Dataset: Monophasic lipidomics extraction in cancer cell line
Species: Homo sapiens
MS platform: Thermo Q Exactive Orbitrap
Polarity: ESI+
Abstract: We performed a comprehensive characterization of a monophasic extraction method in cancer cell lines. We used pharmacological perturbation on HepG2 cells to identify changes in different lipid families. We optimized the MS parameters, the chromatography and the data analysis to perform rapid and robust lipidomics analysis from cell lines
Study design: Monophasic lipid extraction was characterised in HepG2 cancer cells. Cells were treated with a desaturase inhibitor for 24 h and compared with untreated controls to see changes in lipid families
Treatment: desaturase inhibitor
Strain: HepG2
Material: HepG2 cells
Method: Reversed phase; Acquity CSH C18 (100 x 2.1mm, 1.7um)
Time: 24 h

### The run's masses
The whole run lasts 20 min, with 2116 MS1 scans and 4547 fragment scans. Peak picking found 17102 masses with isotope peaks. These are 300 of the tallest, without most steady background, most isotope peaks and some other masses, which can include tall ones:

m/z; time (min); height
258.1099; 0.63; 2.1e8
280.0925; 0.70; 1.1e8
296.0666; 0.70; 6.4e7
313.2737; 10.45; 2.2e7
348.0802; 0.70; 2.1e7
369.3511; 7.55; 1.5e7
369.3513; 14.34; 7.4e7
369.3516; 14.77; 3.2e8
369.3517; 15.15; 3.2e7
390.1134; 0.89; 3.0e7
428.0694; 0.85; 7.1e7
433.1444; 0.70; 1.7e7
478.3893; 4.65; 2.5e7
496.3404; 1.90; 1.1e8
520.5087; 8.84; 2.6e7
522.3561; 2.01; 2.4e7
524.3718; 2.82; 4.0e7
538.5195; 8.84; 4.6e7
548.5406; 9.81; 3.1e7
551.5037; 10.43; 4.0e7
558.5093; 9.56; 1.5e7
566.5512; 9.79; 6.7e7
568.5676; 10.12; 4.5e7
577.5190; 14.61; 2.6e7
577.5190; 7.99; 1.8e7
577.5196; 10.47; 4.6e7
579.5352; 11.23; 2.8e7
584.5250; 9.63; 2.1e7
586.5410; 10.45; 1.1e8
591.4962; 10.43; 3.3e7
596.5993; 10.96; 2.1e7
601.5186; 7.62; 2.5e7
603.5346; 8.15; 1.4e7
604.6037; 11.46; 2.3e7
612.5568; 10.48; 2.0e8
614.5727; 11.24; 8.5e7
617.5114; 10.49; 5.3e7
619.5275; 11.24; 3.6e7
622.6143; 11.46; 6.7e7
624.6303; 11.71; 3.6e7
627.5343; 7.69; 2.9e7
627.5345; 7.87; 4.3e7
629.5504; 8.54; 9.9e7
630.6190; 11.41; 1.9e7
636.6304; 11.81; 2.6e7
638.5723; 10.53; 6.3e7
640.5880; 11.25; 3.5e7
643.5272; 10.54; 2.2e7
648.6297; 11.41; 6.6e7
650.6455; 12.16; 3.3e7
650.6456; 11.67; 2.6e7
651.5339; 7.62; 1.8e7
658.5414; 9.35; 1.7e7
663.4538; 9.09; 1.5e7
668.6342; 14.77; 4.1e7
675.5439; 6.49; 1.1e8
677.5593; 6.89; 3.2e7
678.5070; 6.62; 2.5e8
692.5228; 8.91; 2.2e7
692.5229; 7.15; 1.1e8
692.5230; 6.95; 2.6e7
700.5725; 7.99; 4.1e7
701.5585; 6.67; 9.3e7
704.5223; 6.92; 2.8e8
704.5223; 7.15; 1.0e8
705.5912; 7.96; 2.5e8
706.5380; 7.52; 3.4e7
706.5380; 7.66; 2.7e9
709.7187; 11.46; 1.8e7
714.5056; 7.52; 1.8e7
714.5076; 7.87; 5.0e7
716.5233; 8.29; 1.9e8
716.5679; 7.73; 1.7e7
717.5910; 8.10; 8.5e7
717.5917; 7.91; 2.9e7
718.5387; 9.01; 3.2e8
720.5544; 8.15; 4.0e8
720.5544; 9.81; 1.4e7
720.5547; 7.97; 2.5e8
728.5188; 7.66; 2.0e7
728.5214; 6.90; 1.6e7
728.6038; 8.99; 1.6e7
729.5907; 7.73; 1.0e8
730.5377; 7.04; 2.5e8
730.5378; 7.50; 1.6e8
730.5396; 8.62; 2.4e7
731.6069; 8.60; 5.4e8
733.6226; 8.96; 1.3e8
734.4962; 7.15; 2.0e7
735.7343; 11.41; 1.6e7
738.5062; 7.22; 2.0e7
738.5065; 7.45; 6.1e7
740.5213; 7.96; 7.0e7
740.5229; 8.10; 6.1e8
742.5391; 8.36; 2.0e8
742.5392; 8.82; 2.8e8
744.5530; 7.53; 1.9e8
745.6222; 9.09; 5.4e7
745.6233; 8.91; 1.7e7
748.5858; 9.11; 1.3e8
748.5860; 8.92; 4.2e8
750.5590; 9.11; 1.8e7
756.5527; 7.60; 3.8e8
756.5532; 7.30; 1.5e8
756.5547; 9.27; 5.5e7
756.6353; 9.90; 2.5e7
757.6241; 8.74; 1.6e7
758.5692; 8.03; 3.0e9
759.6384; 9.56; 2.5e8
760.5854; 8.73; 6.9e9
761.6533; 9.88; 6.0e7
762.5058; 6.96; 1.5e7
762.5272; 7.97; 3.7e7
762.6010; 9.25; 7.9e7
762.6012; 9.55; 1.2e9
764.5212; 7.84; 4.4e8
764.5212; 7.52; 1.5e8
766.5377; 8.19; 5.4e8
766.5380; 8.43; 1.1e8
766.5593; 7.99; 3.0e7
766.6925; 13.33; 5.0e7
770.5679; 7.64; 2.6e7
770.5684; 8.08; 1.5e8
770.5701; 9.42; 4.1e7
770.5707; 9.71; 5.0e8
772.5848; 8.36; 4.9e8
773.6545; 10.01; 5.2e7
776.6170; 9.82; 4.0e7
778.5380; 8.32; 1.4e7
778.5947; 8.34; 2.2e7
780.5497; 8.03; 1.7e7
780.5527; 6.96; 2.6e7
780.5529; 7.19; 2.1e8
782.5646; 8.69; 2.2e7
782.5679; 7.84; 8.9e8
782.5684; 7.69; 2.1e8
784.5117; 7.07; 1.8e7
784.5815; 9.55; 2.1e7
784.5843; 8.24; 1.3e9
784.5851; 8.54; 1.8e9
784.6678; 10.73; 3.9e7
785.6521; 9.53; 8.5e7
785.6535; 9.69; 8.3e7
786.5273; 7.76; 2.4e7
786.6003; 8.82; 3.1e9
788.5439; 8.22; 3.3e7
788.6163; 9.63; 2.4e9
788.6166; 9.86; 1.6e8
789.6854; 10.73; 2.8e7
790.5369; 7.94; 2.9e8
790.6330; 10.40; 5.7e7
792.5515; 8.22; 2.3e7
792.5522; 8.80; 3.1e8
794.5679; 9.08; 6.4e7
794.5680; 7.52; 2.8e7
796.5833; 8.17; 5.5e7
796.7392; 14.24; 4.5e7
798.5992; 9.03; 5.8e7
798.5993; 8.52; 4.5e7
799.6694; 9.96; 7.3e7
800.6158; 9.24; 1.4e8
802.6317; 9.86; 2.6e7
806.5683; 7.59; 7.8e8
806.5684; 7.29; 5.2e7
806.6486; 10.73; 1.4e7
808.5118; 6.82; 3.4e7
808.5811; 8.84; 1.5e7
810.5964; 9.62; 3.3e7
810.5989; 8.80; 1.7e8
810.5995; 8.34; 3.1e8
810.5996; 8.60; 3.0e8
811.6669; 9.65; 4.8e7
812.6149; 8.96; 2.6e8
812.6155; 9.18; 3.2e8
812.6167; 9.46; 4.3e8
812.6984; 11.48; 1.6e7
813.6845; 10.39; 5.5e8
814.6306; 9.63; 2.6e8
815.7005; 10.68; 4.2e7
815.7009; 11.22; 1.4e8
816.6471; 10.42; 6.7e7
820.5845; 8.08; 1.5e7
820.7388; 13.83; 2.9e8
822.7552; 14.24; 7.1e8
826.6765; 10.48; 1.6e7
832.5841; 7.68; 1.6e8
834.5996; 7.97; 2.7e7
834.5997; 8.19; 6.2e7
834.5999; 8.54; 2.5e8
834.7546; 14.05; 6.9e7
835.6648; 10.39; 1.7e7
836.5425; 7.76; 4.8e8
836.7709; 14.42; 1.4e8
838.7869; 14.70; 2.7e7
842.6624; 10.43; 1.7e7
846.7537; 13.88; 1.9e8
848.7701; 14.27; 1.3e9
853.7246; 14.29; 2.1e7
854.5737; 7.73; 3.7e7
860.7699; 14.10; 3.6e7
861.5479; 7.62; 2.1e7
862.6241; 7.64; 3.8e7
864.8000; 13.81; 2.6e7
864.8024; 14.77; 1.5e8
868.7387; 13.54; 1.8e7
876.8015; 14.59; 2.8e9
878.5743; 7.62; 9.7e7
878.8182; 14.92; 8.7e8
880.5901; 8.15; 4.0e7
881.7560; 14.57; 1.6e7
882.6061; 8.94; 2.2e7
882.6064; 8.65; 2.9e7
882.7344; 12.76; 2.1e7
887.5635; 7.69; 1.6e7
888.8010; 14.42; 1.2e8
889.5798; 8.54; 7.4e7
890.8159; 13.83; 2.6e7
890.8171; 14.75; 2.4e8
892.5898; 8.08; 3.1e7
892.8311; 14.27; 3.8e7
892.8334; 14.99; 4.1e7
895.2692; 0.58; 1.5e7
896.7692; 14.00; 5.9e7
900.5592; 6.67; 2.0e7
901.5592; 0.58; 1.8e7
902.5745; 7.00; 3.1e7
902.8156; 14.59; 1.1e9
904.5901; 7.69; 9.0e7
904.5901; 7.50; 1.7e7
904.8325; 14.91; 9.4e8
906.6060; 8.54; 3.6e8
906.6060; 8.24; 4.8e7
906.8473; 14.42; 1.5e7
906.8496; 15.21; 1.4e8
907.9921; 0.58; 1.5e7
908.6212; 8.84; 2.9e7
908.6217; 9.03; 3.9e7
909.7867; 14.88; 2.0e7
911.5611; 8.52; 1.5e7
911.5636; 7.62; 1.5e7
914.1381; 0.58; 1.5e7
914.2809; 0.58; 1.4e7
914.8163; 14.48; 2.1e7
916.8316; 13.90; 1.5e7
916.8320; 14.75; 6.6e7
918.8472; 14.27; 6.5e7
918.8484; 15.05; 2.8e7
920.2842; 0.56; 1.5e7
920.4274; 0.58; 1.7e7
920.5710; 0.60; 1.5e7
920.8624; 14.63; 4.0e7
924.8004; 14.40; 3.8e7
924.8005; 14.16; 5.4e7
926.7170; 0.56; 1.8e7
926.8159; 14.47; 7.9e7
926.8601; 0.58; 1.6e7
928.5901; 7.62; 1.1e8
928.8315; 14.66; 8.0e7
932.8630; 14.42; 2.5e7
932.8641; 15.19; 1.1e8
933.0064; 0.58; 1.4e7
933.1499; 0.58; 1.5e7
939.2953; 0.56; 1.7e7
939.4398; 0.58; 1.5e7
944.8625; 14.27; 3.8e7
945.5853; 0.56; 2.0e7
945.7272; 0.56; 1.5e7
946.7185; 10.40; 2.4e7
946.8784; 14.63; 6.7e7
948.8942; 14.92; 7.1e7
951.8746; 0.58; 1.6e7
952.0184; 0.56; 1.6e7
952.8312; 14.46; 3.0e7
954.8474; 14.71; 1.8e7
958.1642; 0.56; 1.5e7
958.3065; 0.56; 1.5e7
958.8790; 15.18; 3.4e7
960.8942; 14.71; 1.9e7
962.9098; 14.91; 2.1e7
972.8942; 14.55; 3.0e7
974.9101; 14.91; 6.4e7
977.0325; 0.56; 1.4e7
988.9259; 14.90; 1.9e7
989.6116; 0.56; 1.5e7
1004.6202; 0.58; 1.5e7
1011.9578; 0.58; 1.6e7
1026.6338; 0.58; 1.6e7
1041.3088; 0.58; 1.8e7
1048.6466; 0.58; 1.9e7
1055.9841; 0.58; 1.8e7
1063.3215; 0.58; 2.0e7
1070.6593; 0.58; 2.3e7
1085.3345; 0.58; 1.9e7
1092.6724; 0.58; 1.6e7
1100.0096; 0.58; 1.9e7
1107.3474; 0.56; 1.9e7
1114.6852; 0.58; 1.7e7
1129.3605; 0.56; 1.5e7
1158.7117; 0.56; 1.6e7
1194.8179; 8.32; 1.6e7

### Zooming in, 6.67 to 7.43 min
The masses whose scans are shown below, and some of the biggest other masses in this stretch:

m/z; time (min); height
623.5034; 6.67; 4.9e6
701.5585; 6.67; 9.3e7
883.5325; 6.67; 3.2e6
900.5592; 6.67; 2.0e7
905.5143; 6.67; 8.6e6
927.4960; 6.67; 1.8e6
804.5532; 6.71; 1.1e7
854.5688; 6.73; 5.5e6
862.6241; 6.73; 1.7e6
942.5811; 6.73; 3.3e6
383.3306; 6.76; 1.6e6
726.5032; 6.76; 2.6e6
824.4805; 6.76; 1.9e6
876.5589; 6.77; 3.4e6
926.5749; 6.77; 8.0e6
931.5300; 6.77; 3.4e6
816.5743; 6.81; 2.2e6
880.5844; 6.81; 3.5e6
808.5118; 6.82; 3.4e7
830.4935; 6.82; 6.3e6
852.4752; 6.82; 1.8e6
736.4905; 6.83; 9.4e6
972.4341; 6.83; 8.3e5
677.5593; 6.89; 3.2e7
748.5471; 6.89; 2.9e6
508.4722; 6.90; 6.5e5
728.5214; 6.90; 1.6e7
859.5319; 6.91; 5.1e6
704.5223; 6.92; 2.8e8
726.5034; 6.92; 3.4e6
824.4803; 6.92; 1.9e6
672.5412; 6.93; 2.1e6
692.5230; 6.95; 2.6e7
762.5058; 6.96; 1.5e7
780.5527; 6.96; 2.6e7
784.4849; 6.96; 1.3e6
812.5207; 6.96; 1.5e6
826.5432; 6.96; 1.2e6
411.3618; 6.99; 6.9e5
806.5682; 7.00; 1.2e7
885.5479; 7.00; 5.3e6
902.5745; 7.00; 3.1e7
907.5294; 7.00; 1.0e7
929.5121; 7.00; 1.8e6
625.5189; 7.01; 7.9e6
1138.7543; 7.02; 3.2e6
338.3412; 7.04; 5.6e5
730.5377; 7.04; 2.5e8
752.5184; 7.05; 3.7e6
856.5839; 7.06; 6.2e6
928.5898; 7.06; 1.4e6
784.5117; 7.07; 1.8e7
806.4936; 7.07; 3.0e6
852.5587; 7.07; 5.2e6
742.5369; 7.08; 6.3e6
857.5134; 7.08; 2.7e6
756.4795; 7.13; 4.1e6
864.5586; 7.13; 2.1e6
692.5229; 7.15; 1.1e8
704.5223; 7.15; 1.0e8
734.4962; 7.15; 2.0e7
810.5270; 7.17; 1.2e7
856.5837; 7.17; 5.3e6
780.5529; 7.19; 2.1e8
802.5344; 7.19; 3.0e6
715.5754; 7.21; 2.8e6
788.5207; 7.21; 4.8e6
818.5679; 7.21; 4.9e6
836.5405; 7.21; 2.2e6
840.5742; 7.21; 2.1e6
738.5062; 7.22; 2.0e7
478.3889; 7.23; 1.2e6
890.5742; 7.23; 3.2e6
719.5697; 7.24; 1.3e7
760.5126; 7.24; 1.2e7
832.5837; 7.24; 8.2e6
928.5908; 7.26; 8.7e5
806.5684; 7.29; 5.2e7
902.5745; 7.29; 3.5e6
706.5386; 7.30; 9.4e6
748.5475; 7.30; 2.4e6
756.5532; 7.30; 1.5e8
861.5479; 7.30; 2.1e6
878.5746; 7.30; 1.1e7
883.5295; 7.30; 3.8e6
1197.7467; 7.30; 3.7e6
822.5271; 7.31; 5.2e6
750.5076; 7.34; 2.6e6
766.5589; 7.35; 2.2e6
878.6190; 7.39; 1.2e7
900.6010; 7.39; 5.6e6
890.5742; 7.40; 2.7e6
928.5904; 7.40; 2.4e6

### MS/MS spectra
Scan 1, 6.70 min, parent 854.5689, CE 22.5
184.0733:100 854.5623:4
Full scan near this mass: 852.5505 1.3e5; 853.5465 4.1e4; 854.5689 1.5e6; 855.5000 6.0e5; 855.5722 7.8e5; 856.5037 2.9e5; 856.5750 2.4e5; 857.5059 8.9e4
phosphatidylcholine; PC 42:10; C50H80NO8P; [M+H]+.
Peak formulas, by exact mass: m/z 184.0733 C5H15NO4P+ | m/z 854.5623 precursor

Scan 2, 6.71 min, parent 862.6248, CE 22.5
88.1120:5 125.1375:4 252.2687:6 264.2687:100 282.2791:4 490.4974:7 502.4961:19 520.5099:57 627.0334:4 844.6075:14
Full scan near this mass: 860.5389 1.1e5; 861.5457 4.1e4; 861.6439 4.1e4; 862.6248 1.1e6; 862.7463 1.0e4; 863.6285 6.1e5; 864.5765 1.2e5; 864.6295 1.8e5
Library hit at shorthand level: Hex2Cer 18:1;O2/16:0 | C46H87NO13 | [M+H]+.
Peak formulas, by exact mass: m/z 252.2687 C17H34N+ | m/z 264.2687 C18H34N+ | m/z 282.2791 C18H36NO+ | m/z 502.4961 C34H64NO+ | m/z 520.5099 C34H66NO2+

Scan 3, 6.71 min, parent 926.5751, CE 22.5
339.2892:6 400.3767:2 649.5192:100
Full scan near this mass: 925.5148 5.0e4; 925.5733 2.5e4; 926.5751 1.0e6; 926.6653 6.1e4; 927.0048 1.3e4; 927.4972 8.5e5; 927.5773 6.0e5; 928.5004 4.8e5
[M+NH4]+ of PI 40:7, C49H81O13P (rule-based lipid annotation).
Peak formulas, by exact mass: m/z 339.2892 C21H39O3+

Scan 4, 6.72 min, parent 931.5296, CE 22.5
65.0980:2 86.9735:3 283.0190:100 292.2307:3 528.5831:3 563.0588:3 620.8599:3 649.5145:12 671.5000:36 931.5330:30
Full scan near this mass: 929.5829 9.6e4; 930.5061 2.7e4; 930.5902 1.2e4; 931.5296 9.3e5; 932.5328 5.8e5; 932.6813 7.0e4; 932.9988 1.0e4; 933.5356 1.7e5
Elutes with scan 3, and together they fit one molecule, C49H81O13P, as [M+NH4]+ there and [M+Na]+ here. So this ion is probably C49H81NaO13P+.
Peak formulas, by exact mass: m/z 283.0190 C6H13NaO9P+ | m/z 931.5330 precursor

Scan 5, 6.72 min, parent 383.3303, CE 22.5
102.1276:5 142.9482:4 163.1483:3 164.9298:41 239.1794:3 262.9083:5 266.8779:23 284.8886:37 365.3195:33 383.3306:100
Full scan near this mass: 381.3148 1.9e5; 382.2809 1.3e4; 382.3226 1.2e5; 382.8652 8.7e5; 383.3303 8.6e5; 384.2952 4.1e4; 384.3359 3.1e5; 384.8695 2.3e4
Best ion formula, uncertain: C27H43O+. The call may need more than this one scan. The spectrum may be mixed.

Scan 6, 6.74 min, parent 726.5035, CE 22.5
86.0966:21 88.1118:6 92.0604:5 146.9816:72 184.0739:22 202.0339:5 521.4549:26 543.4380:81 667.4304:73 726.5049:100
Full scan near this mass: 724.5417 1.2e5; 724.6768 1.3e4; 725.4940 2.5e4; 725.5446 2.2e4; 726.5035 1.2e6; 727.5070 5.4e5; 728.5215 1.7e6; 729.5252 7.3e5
[M+Na]+ of PC 30:1, C38H74NO8P. (p = 0.97).
Peak formulas, by exact mass: m/z 86.0966 C5H12N+ | m/z 88.1118 C5H14N+ | m/z 146.9816 C2H5NaO4P+ | m/z 667.4304 C35H65NaO8P+ (loss of C3H9N) | m/z 726.5049 precursor

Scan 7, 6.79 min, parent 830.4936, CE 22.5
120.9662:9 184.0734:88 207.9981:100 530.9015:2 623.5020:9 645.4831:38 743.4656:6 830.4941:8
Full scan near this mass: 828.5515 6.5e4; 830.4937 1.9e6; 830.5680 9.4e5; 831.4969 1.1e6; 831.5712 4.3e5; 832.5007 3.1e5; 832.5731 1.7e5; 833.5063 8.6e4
Likely formula C44H74NO10P ([M+Na]+, ion C44H74NNaO10P+). (p = 0.97). Likely class: Glycerophospholipids.
Peak formulas, by exact mass: m/z 207.9981 C3H8NNaO6P+ | m/z 830.4941 precursor

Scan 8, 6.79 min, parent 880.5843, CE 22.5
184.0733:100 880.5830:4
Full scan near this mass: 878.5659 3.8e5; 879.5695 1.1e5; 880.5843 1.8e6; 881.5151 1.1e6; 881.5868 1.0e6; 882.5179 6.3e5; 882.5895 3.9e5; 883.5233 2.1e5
Best ion formula, uncertain: C52H83NO8P+. (p = 0.68).
Peak formulas, by exact mass: m/z 184.0733 C5H15NO4P+ | m/z 880.5830 precursor

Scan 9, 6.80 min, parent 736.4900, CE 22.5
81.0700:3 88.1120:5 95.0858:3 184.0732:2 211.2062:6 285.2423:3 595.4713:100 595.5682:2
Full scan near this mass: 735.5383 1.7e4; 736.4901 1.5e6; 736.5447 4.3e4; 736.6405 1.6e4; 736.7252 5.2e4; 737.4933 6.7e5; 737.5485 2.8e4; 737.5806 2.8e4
Lipid: PE 36:6 (C41H70NO8P, [M+H]+).
Peak formulas, by exact mass: m/z 88.1120 C5H14N+ | m/z 211.2062 C14H27O+ | m/z 595.4713 C39H63O4+

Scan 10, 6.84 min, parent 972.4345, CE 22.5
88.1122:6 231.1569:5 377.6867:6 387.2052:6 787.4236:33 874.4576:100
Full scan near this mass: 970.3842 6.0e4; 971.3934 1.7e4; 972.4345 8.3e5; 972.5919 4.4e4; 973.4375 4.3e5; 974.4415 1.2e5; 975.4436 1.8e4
Losses from the precursor: H3PO4 to 874.4576. Small ions: 88.1122 C5H14N+.

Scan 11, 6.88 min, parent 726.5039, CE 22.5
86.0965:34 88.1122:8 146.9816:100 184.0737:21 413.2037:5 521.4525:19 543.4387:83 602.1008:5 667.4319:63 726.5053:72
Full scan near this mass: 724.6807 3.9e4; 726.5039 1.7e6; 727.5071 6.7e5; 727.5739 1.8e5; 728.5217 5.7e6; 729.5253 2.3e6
[M+Na]+ of PC 30:1, C38H74NO8P. (p = 0.95).
Peak formulas, by exact mass: m/z 86.0965 C5H12N+ | m/z 88.1122 C5H14N+ | m/z 146.9816 C2H5NaO4P+ | m/z 413.2037 C19H35NaO6P+ | m/z 521.4525 C31H62NaO4+ | m/z 667.4319 C35H65NaO8P+ (loss of C3H9N) | m/z 726.5053 precursor

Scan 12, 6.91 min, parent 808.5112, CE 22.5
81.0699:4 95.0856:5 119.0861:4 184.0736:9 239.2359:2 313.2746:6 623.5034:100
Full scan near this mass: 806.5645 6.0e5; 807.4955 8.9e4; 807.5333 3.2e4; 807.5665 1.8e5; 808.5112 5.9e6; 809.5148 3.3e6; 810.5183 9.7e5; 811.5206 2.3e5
Comes out with scan 7, and the two masses fit one molecule, C44H74NO10P, as [M+Na]+ there and [M+H]+ here. Fragments are those of a phosphatidylserine. Mass fits PS 38:6, C44H74NO10P, as [M+H]+.
Peak formulas, by exact mass: m/z 81.0699 C6H9+ | m/z 95.0856 C7H11+ | m/z 313.2746 C19H37O3+

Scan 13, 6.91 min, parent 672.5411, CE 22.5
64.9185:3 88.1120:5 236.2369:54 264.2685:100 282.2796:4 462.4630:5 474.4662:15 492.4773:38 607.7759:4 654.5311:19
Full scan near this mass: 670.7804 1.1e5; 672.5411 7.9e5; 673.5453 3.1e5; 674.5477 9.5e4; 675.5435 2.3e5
HexCer 32:1;O2, C38H73NO8, [M+H]+; hexosylceramide by its class-specific fragments. Sum composition; the individual chains are not resolved.
Peak formulas, by exact mass: m/z 88.1120 C5H14N+ | m/z 236.2369 C16H30N+ | m/z 264.2685 C18H34N+ | m/z 282.2796 C18H36NO+ | m/z 474.4662 C32H60NO+ | m/z 492.4773 C32H62NO2+ | m/z 654.5311 C38H72NO7+ (loss of H2O)

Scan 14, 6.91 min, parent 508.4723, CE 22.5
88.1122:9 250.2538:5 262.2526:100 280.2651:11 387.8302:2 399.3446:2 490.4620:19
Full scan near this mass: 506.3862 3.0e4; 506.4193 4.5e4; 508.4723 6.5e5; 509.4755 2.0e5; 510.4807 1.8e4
A weak lead: Cer 32:2;O2, C32H61NO3, [M+H]+. (p = 0.66).
Peak formulas, by exact mass: m/z 88.1122 C5H14N+ | m/z 250.2538 C17H32N+ | m/z 262.2526 C18H32N+ | m/z 490.4620 C32H60NO2+ (loss of H2O)

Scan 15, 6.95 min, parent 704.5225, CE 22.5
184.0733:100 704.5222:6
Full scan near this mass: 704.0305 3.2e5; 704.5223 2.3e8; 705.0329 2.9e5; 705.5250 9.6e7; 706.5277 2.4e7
Comes out with scan 11, and the two masses fit one molecule, C38H74NO8P, as [M+Na]+ there and [M+H]+ here. That would make the ion C38H75NO8P+.
Peak formulas, by exact mass: m/z 184.0733 C5H15NO4P+ | m/z 704.5222 precursor

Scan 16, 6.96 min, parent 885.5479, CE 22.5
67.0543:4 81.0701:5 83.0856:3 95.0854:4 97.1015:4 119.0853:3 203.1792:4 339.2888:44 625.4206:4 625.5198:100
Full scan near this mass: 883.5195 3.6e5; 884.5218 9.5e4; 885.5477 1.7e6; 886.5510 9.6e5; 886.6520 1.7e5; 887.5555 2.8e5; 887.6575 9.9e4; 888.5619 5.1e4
Likely formula C47H81O13P ([M+H]+, ion C47H82O13P+). (p = 0.98).
Peak formulas, by exact mass: m/z 81.0701 C6H9+ | m/z 203.1792 C15H23+ | m/z 339.2888 C21H39O3+

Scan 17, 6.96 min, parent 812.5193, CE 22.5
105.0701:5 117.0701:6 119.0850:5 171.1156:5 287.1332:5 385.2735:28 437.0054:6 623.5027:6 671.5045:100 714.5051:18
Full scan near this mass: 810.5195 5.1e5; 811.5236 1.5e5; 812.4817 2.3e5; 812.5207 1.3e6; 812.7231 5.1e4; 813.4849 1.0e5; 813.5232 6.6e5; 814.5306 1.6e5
phosphatidylethanolamine; PE 42:10; C47H74NO8P; [M+H]+.
Peak formulas, by exact mass: m/z 105.0701 C8H9+ | m/z 117.0701 C9H9+ | m/z 119.0850 C9H11+ | m/z 671.5045 C45H67O4+

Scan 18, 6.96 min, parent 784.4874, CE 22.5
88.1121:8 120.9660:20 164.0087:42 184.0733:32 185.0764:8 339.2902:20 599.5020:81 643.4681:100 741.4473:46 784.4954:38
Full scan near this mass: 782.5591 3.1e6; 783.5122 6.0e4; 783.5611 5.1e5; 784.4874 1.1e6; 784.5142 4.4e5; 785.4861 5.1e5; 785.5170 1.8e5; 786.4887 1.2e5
Best ion formula, uncertain: C43H72NNaO8P+. This ion alone may not settle the call. (p = 0.86).
Peak formulas, by exact mass: m/z 88.1121 C5H14N+ | m/z 164.0087 C2H8NNaO4P+ | m/z 339.2902 C21H39O3+ | m/z 741.4473 C41H67NaO8P+ (loss of C2H5N) | m/z 784.4954 precursor

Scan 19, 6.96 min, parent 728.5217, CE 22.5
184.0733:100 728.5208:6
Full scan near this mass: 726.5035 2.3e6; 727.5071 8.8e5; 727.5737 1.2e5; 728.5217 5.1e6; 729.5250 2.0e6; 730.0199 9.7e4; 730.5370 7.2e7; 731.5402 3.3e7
Likely formula C40H74NO8P ([M+H]+, ion C40H75NO8P+). (p = 0.82).
Peak formulas, by exact mass: m/z 184.0733 C5H15NO4P+ | m/z 728.5208 precursor

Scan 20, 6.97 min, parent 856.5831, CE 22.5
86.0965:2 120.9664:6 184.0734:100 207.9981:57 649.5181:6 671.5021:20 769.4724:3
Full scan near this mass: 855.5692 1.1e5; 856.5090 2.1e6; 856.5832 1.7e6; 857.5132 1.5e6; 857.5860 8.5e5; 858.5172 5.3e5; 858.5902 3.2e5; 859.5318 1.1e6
[M+H]+ of PC 42:9, C50H82NO8P. A better scan would help confirm this. (p = 0.92) The spectrum may be mixed.
Peak formulas, by exact mass: m/z 184.0734 C5H15NO4P+

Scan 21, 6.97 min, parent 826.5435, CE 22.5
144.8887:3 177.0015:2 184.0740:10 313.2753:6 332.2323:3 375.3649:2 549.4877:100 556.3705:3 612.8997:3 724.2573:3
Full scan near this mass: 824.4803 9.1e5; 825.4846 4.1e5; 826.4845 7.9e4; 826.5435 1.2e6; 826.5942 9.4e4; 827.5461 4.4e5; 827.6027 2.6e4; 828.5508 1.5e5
Lipid: PI 32:1 (C41H77O13P, [M+NH4]+).
Peak formulas, by exact mass: m/z 313.2753 C19H37O3+ | m/z 549.4877 C35H65O4+

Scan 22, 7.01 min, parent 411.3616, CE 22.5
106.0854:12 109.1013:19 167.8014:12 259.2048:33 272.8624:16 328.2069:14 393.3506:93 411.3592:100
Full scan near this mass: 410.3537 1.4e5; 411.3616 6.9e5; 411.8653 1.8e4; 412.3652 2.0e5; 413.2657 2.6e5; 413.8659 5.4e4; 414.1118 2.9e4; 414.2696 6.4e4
Best ion formula, uncertain: C29H47O+. (p = 0.82).
Ranked candidates for C29H46O [M+H]+: 4alpha-methyl-5alpha-ergosta-8,14,24(28)-trien-3beta-ol, C=C(CCC(C)C1CC=C2C3=C(CCC21C)C1(C)CCC(O)C(C)C1CC3)C(C)C (0.28) | 4,4-Dimethylcholesta-8,14,24-trienol, CC(C)=CCCC(C)C1CC=C2C3=C(CCC21C)C1(C)CCC(O)C(C)(C)C1CC3 (0.20) | C=C(C)CCCC(C)C1CC=C2C3=C(CCC21C)C1(C)CCC(O)C(C)(C)C1CC3 (0.12) | none of these (0.40)
Peak formulas, by exact mass: m/z 109.1013 C8H13+ | m/z 259.2048 C18H27O+ | m/z 393.3506 C29H45+ (loss of H2O) | m/z 411.3592 precursor

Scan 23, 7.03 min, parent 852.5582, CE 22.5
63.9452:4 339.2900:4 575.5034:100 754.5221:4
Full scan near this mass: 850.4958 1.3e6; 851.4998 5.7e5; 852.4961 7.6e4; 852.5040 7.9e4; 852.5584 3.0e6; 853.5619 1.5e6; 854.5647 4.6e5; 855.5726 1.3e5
Likely formula C43H79O13P ([M+NH4]+, ion C43H83NO13P+). (p = 0.96).
Peak formulas, by exact mass: m/z 575.5034 C37H67O4+

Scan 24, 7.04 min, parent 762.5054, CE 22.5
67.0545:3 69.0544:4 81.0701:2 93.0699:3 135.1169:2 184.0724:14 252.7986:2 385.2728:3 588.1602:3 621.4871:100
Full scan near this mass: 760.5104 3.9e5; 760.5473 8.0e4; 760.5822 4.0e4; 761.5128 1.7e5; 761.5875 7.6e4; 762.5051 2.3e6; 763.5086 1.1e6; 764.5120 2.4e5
Ion formula C43H73NO8P+; adduct and structure open. (p = 1.00). Likely class: Glycerophospholipids.
Peak formulas, by exact mass: m/z 184.0724 C5H15NO4P+ | m/z 621.4871 C41H65O4+

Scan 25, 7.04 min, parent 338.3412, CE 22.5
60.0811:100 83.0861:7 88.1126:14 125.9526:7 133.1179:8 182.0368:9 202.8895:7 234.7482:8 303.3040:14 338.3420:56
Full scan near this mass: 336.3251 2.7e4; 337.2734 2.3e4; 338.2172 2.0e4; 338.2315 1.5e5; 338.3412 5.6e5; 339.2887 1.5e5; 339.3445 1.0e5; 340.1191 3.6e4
Best ion formula, uncertain: C22H44NO+. (p = 0.76).
Peak formulas, by exact mass: m/z 60.0811 C3H10N+ | m/z 83.0861 C6H11+ | m/z 88.1126 C5H14N+ | m/z 303.3040 C22H39+ (loss of H2O + NH3) | m/z 338.3420 precursor

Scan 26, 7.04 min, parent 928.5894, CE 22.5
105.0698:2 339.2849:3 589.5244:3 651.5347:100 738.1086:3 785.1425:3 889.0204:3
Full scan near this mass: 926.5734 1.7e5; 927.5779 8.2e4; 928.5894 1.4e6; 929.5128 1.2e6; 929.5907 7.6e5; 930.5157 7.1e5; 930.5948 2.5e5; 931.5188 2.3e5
Lipid: PI 40:6 (C49H83O13P, [M+NH4]+). Sum composition; the individual chains are not resolved.

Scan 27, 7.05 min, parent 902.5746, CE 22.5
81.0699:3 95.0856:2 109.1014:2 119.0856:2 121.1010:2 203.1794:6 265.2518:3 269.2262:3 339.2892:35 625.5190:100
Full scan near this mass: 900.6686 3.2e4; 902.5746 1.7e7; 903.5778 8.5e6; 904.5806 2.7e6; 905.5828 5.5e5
Appears at about the same time as scan 16, and the two masses fit one molecule, C47H81O13P, as [M+H]+ there and [M+NH4]+ here. PI 38:5, C47H81O13P, [M+NH4]+; phosphatidylinositol by its class-specific fragments.
Peak formulas, by exact mass: m/z 203.1794 C15H23+ | m/z 339.2892 C21H39O3+

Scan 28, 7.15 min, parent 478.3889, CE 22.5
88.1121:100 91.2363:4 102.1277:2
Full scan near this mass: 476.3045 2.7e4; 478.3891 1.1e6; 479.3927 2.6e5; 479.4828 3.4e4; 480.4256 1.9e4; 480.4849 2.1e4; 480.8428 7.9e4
Ion formula C29H52NO4+; adduct and structure open. (p = 0.97).
Peak formulas, by exact mass: m/z 88.1121 C5H14N+

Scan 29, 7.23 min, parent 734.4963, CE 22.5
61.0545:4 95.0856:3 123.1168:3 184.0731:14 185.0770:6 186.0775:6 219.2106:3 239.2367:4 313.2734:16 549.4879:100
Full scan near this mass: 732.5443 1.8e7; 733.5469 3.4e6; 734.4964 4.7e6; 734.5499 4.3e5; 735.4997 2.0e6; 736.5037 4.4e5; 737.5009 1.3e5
Level 3: PS 32:1 | C38H72NO10P | [M+H]+. Sum composition; the individual chains are not resolved.
Peak formulas, by exact mass: m/z 239.2367 C16H31O+ | m/z 313.2734 C19H37O3+ | m/z 549.4879 C35H65O4+

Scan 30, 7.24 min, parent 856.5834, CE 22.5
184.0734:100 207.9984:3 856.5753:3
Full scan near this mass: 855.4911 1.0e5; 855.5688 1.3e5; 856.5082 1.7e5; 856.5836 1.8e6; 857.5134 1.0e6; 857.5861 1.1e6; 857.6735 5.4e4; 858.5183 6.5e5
Fragments are those of a phosphatidylcholine. Mass fits PC 42:9, C50H82NO8P, as [M+H]+.
Peak formulas, by exact mass: m/z 184.0734 C5H15NO4P+ | m/z 856.5753 precursor

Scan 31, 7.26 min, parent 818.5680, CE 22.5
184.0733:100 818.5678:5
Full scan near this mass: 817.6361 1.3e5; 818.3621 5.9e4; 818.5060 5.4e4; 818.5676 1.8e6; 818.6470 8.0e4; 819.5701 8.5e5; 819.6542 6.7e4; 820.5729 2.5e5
Best ion formula, uncertain: C47H81NO8P+. (p = 0.82).
Peak formulas, by exact mass: m/z 184.0733 C5H15NO4P+ | m/z 818.5678 precursor

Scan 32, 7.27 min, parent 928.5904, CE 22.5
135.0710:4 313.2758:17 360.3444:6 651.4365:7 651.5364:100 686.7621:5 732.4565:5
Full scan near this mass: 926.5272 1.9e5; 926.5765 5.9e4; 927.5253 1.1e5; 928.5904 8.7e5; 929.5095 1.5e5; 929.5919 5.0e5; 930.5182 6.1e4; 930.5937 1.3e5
phosphatidylinositol; PI 40:6; C49H83O13P; [M+NH4]+.
Peak formulas, by exact mass: m/z 313.2758 C22H35N+• | m/z 651.4365 C37H64O7P+ | m/z 651.5364 C43H71O4+

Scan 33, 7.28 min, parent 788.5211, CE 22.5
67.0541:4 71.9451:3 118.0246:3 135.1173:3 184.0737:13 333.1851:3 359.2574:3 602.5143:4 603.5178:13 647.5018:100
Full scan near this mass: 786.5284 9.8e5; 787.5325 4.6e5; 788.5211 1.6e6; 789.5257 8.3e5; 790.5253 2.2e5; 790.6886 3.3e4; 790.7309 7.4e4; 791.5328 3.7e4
Ion formula C45H75NO8P+; adduct and structure open. A better scan would help confirm this.

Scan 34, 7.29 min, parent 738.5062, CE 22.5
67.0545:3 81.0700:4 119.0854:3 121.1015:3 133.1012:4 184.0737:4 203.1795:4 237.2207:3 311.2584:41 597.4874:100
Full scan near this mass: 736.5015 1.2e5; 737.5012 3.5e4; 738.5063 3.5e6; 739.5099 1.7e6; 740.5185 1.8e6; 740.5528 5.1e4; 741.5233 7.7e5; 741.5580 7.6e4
Level 3: PE 36:5 | C41H72NO8P | [M+H]+. Only the total of carbons and double bonds is known.
Peak formulas, by exact mass: m/z 311.2584 C19H35O3+ | m/z 597.4874 C39H65O4+

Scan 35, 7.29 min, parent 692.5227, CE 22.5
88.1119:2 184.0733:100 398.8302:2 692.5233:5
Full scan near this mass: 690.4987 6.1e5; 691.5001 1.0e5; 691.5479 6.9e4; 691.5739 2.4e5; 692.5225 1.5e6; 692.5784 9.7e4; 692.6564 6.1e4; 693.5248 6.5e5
phosphatidylcholine; PC 29:0; C37H74NO8P; [M+H]+. Sum composition; the individual chains are not resolved.
Peak formulas, by exact mass: m/z 184.0733 C5H15NO4P+ | m/z 692.5233 precursor

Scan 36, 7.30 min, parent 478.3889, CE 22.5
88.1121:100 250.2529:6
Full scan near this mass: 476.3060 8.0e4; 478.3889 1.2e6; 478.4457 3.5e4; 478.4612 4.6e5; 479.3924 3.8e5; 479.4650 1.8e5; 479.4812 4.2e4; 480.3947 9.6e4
Ion formula C29H52NO4+; adduct and structure open. (p = 0.91).
Peak formulas, by exact mass: m/z 88.1121 C5H14N+ | m/z 250.2529 C17H32N+

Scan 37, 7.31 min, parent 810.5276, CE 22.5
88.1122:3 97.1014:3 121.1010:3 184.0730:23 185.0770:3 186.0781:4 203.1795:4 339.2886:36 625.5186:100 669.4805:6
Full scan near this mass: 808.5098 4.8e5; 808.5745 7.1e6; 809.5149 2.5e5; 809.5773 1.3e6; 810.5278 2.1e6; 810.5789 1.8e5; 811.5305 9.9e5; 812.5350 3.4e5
Fragments are those of a phosphatidylserine. Mass fits PS 38:5, C44H76NO10P, as [M+H]+.
Peak formulas, by exact mass: m/z 203.1795 C15H23+ | m/z 339.2886 C21H39O3+

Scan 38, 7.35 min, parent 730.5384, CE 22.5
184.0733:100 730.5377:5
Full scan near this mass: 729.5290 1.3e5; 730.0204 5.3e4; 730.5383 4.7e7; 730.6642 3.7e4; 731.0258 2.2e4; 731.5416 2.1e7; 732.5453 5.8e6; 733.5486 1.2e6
Ion formula C40H77NO8P+; adduct and structure open. (p = 0.91).
Peak formulas, by exact mass: m/z 184.0733 C5H15NO4P+ | m/z 730.5377 precursor

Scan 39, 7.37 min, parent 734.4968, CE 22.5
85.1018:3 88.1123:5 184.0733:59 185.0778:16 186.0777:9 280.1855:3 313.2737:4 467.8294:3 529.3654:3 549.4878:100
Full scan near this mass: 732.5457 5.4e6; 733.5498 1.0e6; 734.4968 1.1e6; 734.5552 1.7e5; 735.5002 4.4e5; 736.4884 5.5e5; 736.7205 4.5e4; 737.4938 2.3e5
Lipid: PS 32:1 (C38H72NO10P, [M+H]+).
Peak formulas, by exact mass: m/z 88.1123 C5H14N+ | m/z 313.2737 C19H37O3+ | m/z 549.4878 C35H65O4+

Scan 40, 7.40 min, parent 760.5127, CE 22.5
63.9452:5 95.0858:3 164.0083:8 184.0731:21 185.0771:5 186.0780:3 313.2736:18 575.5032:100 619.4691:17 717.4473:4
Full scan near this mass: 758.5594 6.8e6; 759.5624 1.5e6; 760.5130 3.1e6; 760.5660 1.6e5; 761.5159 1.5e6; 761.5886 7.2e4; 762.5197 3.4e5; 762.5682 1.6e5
Lipid: PS 34:2 (C40H74NO10P, [M+H]+). Only the total of carbons and double bonds is known.
Peak formulas, by exact mass: m/z 313.2736 C19H37O3+ | m/z 575.5032 C37H67O4+ | m/z 619.4691 C34H68O7P+

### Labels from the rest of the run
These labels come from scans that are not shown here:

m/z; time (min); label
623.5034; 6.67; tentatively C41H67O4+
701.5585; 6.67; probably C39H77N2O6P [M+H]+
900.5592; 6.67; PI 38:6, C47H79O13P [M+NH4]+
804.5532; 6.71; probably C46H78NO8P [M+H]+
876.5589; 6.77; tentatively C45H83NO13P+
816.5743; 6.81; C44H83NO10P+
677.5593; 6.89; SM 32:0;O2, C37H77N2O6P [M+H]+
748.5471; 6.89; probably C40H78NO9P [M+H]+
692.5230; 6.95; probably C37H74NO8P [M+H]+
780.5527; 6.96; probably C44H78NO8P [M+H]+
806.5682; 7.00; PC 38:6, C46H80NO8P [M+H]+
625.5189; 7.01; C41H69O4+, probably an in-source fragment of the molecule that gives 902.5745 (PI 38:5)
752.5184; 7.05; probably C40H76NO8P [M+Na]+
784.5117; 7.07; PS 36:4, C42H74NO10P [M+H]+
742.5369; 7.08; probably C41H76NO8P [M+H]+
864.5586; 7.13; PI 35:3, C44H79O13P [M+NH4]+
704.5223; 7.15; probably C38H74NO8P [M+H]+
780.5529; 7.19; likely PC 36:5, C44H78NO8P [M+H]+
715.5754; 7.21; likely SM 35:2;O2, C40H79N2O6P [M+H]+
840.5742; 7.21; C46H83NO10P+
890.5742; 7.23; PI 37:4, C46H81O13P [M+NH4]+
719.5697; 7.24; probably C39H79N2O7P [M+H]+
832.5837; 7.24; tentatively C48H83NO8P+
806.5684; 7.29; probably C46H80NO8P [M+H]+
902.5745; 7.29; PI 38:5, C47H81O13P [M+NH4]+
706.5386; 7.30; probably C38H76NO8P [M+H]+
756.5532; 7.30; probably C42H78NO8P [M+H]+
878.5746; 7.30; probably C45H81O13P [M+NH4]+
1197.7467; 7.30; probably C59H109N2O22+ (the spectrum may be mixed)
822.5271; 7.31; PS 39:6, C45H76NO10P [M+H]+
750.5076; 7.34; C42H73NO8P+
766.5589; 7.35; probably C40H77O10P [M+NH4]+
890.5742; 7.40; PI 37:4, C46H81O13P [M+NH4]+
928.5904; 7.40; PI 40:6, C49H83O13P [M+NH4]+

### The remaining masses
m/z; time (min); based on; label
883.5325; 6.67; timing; probably [M+H]+ of the molecule that gives 900.5592 (PI 38:6)
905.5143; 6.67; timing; probably [M+Na]+ of the molecule that gives 900.5592 (PI 38:6)
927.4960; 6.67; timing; probably [M+2Na-H]+ of the molecule that gives 900.5592 (PI 38:6)
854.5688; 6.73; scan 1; PC 42:10, C50H80NO8P [M+H]+
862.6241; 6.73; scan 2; putatively Hex2Cer 18:1;O2/16:0, C46H87NO13 [M+H]+
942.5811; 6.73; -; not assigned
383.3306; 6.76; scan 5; tentatively C27H43O+ (the spectrum may be mixed)
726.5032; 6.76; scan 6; PC 30:1, C38H74NO8P [M+Na]+
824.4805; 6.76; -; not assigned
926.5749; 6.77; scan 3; PI 40:7, C49H81O13P [M+NH4]+
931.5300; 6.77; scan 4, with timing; probably [M+Na]+ of the molecule that gives 926.5749 (PI 40:7)
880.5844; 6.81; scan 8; tentatively C52H83NO8P+
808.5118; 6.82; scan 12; PS 38:6, C44H74NO10P [M+H]+
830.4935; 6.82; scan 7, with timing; probably [M+Na]+ of the molecule that gives 808.5118 (PS 38:6)
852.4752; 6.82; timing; probably [M+2Na-H]+ of the molecule that gives 808.5118 (PS 38:6)
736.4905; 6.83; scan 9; PE 36:6, C41H70NO8P [M+H]+
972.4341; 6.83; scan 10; not assigned
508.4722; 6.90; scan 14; tentatively Cer 32:2;O2, C32H61NO3 [M+H]+
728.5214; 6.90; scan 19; probably C40H74NO8P [M+H]+
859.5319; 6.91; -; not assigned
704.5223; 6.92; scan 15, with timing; probably [M+H]+ of the molecule that gives 726.5034 (PC 30:1)
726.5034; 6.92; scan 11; PC 30:1, C38H74NO8P [M+Na]+
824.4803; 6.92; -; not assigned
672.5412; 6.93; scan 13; HexCer 32:1;O2, C38H73NO8 [M+H]+
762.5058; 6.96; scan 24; C43H73NO8P+
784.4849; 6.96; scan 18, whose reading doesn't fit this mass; not assigned
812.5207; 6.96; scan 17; PE 42:10, C47H74NO8P [M+H]+
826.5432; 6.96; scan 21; PI 32:1, C41H77O13P [M+NH4]+
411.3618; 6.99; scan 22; tentatively C29H47O+
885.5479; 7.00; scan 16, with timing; probably [M+H]+ of the molecule that gives 902.5745 (PI 38:5)
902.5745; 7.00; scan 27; PI 38:5, C47H81O13P [M+NH4]+
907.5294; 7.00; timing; probably [M+Na]+ of the molecule that gives 902.5745 (PI 38:5)
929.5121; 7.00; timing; probably [M+2Na-H]+ of the molecule that gives 902.5745 (PI 38:5)
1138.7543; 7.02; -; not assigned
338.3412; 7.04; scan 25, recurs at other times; tentatively C22H44NO+ (perhaps background, or a peak's tail)
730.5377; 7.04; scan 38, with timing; probably [M+H]+ of the molecule that gives 752.5184 (C40H76NO8P)
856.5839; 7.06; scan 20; likely PC 42:9, C50H82NO8P [M+H]+ (the spectrum may be mixed)
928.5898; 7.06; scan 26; PI 40:6, C49H83O13P [M+NH4]+
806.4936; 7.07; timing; probably [M+Na]+ of the molecule that gives 784.5117 (PS 36:4)
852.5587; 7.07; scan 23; probably C43H79O13P [M+NH4]+
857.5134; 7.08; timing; probably [M+Na]+ of the molecule that gives 852.5587 (C43H79O13P)
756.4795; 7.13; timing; probably [M+Na]+ of the molecule that gives 734.4962 (PS 32:1)
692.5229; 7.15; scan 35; PC 29:0, C37H74NO8P [M+H]+
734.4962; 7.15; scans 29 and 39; PS 32:1, C38H72NO10P [M+H]+
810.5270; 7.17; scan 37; PS 38:5, C44H76NO10P [M+H]+
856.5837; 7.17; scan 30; PC 42:9, C50H82NO8P [M+H]+
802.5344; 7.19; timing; probably [M+Na]+ of the molecule that gives 780.5529 (likely PC 36:5)
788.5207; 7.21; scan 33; probably C45H75NO8P+
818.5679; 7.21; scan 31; tentatively C47H81NO8P+
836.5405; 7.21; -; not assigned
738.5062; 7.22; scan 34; PE 36:5, C41H72NO8P [M+H]+
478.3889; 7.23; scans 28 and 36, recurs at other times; C29H52NO4+ (perhaps background, or a peak's tail)
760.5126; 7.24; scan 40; PS 34:2, C40H74NO10P [M+H]+
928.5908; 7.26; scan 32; PI 40:6, C49H83O13P [M+NH4]+
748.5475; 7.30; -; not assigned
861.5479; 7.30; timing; probably [M+H]+ of the molecule that gives 878.5746 (C45H81O13P)
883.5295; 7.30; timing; probably [M+Na]+ of the molecule that gives 878.5746 (C45H81O13P)
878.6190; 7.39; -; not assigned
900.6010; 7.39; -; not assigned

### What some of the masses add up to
- At 6.67 min, 4 masses probably come from one molecule, PI 38:6 (C47H79O13P): 900.5592 [M+NH4]+, 883.5325 [M+H]+, 905.5143 [M+Na]+ and 927.4960 [M+2Na-H]+.
- At 6.77 min, 2 masses probably come from one molecule, PI 40:7 (C49H81O13P): 926.5749 [M+NH4]+ and 931.5300 [M+Na]+.
- At 6.82 min, 3 masses probably come from one molecule, PS 38:6 (C44H74NO10P): 808.5118 [M+H]+, 830.4935 [M+Na]+ and 852.4752 [M+2Na-H]+.
- At 6.92 min, 2 masses probably come from one molecule, PC 30:1 (C38H74NO8P): 726.5034 [M+Na]+ and 704.5223 [M+H]+.
- At 7.00 min, 5 masses probably come from one molecule, PI 38:5 (C47H81O13P): 902.5745 [M+NH4]+, 885.5479 [M+H]+, 907.5294 [M+Na]+, 929.5121 [M+2Na-H]+ and 625.5189 fragment.
- At 7.05 min, 2 masses probably come from one molecule, C40H76NO8P: 752.5184 [M+Na]+ and 730.5377 [M+H]+.
- At 7.07 min, 2 masses probably come from one molecule, PS 36:4 (C42H74NO10P): 784.5117 [M+H]+ and 806.4936 [M+Na]+.
- At 7.07 min, 2 masses probably come from one molecule, C43H79O13P: 852.5587 [M+NH4]+ and 857.5134 [M+Na]+.
- At 7.15 min, 2 masses probably come from one molecule, PS 32:1 (C38H72NO10P): 734.4962 [M+H]+ and 756.4795 [M+Na]+.
- At 7.19 min, 2 masses probably come from one molecule, likely PC 36:5 (C44H78NO8P): 780.5529 [M+H]+ and 802.5344 [M+Na]+.
- At 7.30 min, 3 masses probably come from one molecule, C45H81O13P: 878.5746 [M+NH4]+, 861.5479 [M+H]+ and 883.5295 [M+Na]+.